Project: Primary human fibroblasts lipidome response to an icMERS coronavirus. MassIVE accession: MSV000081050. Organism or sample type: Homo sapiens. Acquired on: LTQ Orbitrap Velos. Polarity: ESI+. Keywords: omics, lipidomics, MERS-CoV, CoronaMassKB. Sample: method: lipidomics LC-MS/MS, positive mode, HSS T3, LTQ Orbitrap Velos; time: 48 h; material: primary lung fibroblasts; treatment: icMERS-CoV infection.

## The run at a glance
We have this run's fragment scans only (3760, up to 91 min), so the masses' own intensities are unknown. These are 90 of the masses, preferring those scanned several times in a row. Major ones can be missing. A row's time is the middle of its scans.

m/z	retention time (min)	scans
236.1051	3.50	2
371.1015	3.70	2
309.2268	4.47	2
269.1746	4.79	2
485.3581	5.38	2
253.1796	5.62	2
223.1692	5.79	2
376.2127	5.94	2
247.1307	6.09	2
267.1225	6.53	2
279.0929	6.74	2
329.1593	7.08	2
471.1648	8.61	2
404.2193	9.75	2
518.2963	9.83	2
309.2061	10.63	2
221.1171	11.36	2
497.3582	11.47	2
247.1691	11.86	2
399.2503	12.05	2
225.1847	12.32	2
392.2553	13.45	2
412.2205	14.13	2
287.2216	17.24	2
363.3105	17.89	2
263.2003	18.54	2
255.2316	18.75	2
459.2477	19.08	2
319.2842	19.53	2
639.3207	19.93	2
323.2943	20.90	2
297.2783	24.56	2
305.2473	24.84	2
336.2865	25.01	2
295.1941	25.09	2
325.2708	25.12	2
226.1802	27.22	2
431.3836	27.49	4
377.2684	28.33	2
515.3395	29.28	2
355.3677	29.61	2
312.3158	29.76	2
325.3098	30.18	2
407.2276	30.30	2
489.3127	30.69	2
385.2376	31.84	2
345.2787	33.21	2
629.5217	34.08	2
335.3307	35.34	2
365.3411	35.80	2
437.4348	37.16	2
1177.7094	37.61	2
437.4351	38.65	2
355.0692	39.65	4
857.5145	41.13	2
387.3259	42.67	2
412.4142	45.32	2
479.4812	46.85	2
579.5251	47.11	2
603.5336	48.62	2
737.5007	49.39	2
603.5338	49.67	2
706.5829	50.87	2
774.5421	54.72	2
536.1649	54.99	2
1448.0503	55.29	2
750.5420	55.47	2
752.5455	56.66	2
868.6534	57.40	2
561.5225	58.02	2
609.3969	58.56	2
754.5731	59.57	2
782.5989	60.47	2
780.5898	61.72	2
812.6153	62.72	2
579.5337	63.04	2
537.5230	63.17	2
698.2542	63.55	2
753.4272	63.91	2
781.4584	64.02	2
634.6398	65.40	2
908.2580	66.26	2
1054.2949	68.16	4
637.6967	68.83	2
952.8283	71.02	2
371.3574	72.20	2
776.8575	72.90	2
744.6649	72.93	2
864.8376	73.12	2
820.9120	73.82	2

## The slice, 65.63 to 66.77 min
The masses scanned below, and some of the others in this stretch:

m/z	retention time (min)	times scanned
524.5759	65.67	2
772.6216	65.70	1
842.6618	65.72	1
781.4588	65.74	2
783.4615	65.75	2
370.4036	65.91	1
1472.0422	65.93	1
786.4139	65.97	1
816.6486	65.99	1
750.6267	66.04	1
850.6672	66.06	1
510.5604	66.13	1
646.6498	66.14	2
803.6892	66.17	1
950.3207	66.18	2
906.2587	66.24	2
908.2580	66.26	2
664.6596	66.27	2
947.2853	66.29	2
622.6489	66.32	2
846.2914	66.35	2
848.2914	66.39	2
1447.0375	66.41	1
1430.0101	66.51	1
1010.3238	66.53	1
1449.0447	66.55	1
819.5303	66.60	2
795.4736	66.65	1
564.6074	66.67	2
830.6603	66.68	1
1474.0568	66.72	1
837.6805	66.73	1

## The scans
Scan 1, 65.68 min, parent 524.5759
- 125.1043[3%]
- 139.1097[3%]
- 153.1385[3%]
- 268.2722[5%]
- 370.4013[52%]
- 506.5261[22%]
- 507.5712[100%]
Tentative composition C35H74NO+. A better scan would help confirm this.

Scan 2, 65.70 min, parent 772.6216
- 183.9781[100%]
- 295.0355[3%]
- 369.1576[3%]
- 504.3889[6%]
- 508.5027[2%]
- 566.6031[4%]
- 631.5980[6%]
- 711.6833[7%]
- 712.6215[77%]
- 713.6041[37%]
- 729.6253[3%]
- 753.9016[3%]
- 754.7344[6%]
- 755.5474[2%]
Tentative composition C44H87NO7P+. A better scan would help confirm this.

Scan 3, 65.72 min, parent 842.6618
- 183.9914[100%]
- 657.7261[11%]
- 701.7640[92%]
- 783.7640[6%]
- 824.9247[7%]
Tentative composition C48H93NO8P+.
Fragment ions:
  183.9914 = C7H5O4P+•
  657.7261 = C47H93+ loss of CNO8P

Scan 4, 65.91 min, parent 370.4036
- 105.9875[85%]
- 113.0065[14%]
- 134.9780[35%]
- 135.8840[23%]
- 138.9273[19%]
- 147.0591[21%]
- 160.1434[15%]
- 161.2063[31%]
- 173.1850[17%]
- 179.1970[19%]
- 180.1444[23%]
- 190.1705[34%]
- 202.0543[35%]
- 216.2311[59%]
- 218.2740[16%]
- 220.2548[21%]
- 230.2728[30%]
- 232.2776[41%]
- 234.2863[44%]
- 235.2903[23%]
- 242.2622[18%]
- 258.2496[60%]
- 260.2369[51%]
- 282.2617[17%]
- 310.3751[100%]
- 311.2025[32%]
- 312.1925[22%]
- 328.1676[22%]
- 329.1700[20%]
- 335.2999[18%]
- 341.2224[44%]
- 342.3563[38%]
Tentative composition C24H52NO+. Much of the strong signal is not assigned to this ion.

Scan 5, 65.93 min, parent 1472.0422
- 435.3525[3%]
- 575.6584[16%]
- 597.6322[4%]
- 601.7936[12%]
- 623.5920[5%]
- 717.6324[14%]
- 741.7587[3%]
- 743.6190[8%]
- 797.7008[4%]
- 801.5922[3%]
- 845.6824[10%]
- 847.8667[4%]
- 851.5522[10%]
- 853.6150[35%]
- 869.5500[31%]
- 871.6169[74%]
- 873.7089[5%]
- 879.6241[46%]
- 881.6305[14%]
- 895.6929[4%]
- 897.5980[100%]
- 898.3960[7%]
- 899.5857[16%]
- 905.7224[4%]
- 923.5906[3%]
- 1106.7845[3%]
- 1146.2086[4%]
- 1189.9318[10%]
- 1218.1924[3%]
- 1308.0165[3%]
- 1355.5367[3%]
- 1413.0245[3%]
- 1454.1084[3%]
Tentative composition C81H150NO17P2+. What was isolated is the M+1 isotope of that ion.

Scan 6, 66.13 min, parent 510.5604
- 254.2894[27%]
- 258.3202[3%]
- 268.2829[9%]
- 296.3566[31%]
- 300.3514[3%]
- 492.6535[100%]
Ion formula C34H72NO+; adduct and structure open. A better scan would help confirm this.

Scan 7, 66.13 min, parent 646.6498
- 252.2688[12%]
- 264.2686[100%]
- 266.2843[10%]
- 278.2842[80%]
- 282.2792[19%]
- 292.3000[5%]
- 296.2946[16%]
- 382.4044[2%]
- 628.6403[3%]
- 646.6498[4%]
Lipid: Cer 43:1;O2 (C43H85NO3, [M+H-H2O]+). Only the total of carbons and double bonds is known.
Fragment ions:
  252.2688 = C17H34N+
  264.2686 = C18H34N+
  266.2843 = C18H36N+
  278.2842 = C19H36N+
  282.2792 = C18H36NO+
  292.3000 = C20H38N+
  296.2946 = C19H38NO+
  646.6498 = C43H84NO2+ precursor

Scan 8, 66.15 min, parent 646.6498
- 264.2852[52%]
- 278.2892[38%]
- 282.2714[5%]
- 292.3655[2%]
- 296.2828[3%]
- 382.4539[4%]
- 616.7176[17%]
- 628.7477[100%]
Ion formula C43H84NO2+; adduct and structure open. A better scan would help confirm this. Much of the strong signal is not assigned to this ion.

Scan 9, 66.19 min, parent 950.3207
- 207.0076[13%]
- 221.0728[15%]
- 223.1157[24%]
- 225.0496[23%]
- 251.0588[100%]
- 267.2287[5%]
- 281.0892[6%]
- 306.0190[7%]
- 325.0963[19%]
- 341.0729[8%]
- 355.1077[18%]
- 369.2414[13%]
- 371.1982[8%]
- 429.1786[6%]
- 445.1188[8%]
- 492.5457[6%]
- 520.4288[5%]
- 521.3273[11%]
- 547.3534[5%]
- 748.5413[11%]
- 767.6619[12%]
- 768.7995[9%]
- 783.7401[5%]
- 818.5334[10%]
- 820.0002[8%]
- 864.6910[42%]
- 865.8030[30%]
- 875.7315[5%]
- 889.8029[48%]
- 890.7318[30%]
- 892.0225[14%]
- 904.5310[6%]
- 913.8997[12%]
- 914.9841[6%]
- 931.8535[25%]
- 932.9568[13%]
Reads as siloxane background ion. A better scan would help confirm this.

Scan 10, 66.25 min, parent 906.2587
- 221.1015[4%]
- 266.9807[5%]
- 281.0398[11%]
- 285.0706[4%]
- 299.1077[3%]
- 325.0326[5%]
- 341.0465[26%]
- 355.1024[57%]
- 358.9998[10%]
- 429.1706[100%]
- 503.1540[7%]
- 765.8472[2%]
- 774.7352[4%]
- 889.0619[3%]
Reads as siloxane background ion. A better scan would help confirm this.

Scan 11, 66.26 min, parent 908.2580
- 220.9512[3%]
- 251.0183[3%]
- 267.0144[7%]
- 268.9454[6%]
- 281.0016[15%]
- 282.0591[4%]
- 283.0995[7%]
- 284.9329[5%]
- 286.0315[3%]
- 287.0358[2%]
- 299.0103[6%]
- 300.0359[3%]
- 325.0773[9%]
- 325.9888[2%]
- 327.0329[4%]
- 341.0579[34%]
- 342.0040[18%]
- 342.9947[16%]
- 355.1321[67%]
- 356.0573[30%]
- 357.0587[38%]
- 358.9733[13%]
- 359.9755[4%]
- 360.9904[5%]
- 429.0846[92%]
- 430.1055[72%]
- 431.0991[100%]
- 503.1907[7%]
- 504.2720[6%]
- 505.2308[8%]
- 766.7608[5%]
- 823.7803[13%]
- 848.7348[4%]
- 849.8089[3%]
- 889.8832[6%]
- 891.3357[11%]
Reads as siloxane background ion. A better scan would help confirm this.

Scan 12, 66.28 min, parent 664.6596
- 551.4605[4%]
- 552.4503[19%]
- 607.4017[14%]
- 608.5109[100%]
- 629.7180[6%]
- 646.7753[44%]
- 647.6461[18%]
Reads as inorganic or metal-containing ion.

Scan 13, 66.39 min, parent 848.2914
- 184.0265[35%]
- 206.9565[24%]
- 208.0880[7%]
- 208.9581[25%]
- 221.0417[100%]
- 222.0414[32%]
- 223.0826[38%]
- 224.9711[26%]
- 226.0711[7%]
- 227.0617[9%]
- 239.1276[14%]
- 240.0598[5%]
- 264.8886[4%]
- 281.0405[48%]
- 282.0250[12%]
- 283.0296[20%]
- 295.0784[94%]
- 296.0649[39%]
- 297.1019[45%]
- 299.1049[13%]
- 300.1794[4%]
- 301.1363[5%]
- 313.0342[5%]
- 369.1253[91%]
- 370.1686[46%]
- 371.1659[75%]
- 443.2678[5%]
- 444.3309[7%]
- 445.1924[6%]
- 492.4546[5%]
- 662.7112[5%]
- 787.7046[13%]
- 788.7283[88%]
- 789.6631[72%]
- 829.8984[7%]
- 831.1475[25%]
Reads as siloxane background ion. A better scan would help confirm this.

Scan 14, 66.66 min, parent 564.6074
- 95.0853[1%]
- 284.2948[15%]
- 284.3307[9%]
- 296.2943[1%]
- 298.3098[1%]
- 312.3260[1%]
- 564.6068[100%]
C38H78NO+; most likely C38H77NO as [M+H]+. No structure assigned. Likely class: Fatty Acyls.
Chance of each structure for C38H77NO [M+H]+:
  0.11 CCCCCCCCCCCCCCCCCCCCNC(=O)CCCCCCCCCCCCCCCCC (in silico)
  0.07 N-octadecylicosanamide, CCCCCCCCCCCCCCCCCCCC(=O)NCCCCCCCCCCCCCCCCCC
  0.07 CCCCCCCCCCCCCCCCCCCNC(=O)CCCCCCCCCCCCCCCCCC (in silico)
  0.75 other
Fragment ions:
  95.0853 = C7H11+
  284.2948 = C18H38NO+
  284.3307 = C19H42N+
  312.3260 = C20H42NO+
  564.6068 = C38H78NO+ precursor

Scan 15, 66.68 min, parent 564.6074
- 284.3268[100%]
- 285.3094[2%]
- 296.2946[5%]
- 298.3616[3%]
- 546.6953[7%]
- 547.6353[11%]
Ion formula C38H78NO+; adduct and structure open. A better scan would help confirm this.

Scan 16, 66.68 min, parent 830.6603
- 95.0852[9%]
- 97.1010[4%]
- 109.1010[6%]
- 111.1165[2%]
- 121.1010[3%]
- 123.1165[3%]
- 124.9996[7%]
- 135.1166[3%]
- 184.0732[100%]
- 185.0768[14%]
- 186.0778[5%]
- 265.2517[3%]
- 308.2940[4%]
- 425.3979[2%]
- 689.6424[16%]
Ion formula C47H93NO8P+; adduct and structure open. Likely class: Glycerophospholipids.
Fragment ions:
  95.0852 = C7H11+
  97.1010 = C7H13+
  109.1010 = C8H13+
  124.9996 = C2H6O4P+
  184.0732 = C5H15NO4P+
  308.2940 = C20H38NO+
  689.6424 = C45H85O4+ loss of C2H8NO4P

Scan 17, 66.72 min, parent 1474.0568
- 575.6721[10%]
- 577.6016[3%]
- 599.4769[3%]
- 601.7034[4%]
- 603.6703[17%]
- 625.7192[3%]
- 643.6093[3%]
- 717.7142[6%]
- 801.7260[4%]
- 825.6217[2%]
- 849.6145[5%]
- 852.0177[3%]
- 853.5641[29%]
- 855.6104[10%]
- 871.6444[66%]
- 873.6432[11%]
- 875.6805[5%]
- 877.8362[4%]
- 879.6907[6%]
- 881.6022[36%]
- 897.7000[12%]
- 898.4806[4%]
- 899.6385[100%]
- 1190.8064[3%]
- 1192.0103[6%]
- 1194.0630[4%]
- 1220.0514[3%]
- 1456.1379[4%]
Tentative composition C81H152NO17P2+. What was isolated is the M+1 isotope of that ion.

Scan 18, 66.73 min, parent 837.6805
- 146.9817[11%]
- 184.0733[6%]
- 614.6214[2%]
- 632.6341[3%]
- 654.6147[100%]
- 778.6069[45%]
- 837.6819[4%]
Probably SM 42:1;O2, C47H95N2O6P, as [M+Na]+.
Fragment ions:
  146.9817 = C2H5NaO4P+
  778.6069 = C44H86NNaO6P+ loss of C3H9N
  837.6819 = C47H95N2NaO6P+ precursor

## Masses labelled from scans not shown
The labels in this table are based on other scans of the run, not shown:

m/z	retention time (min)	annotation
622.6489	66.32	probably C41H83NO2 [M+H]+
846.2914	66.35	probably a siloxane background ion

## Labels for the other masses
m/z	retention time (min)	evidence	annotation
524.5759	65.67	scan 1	tentatively C35H74NO+
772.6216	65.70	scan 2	tentatively C44H87NO7P+
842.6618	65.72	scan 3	tentatively C48H93NO8P+
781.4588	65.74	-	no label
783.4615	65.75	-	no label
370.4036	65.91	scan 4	tentatively C24H52NO+ (the spectrum may be mixed)
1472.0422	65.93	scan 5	perhaps an isotope peak of C81H150NO17P2+
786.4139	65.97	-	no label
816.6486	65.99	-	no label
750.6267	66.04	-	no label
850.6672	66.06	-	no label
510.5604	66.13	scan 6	probably C34H72NO+
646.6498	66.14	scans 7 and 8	Cer 43:1;O2, C43H85NO3 [M+H-H2O]+
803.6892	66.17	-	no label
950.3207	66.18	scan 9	probably a siloxane background ion
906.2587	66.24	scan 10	probably a siloxane background ion
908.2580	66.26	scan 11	probably a siloxane background ion
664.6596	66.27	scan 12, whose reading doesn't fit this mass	no label
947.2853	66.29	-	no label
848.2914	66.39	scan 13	probably a siloxane background ion
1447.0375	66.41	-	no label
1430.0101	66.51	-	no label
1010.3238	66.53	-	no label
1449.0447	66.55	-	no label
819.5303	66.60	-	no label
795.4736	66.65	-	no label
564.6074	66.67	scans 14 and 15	probably C38H77NO [M+H]+
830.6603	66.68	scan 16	C47H93NO8P+
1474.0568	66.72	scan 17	perhaps an isotope peak of C81H152NO17P2+
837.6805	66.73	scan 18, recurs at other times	likely SM 42:1;O2, C47H95N2O6P [M+Na]+ (perhaps background, or a peak's tail)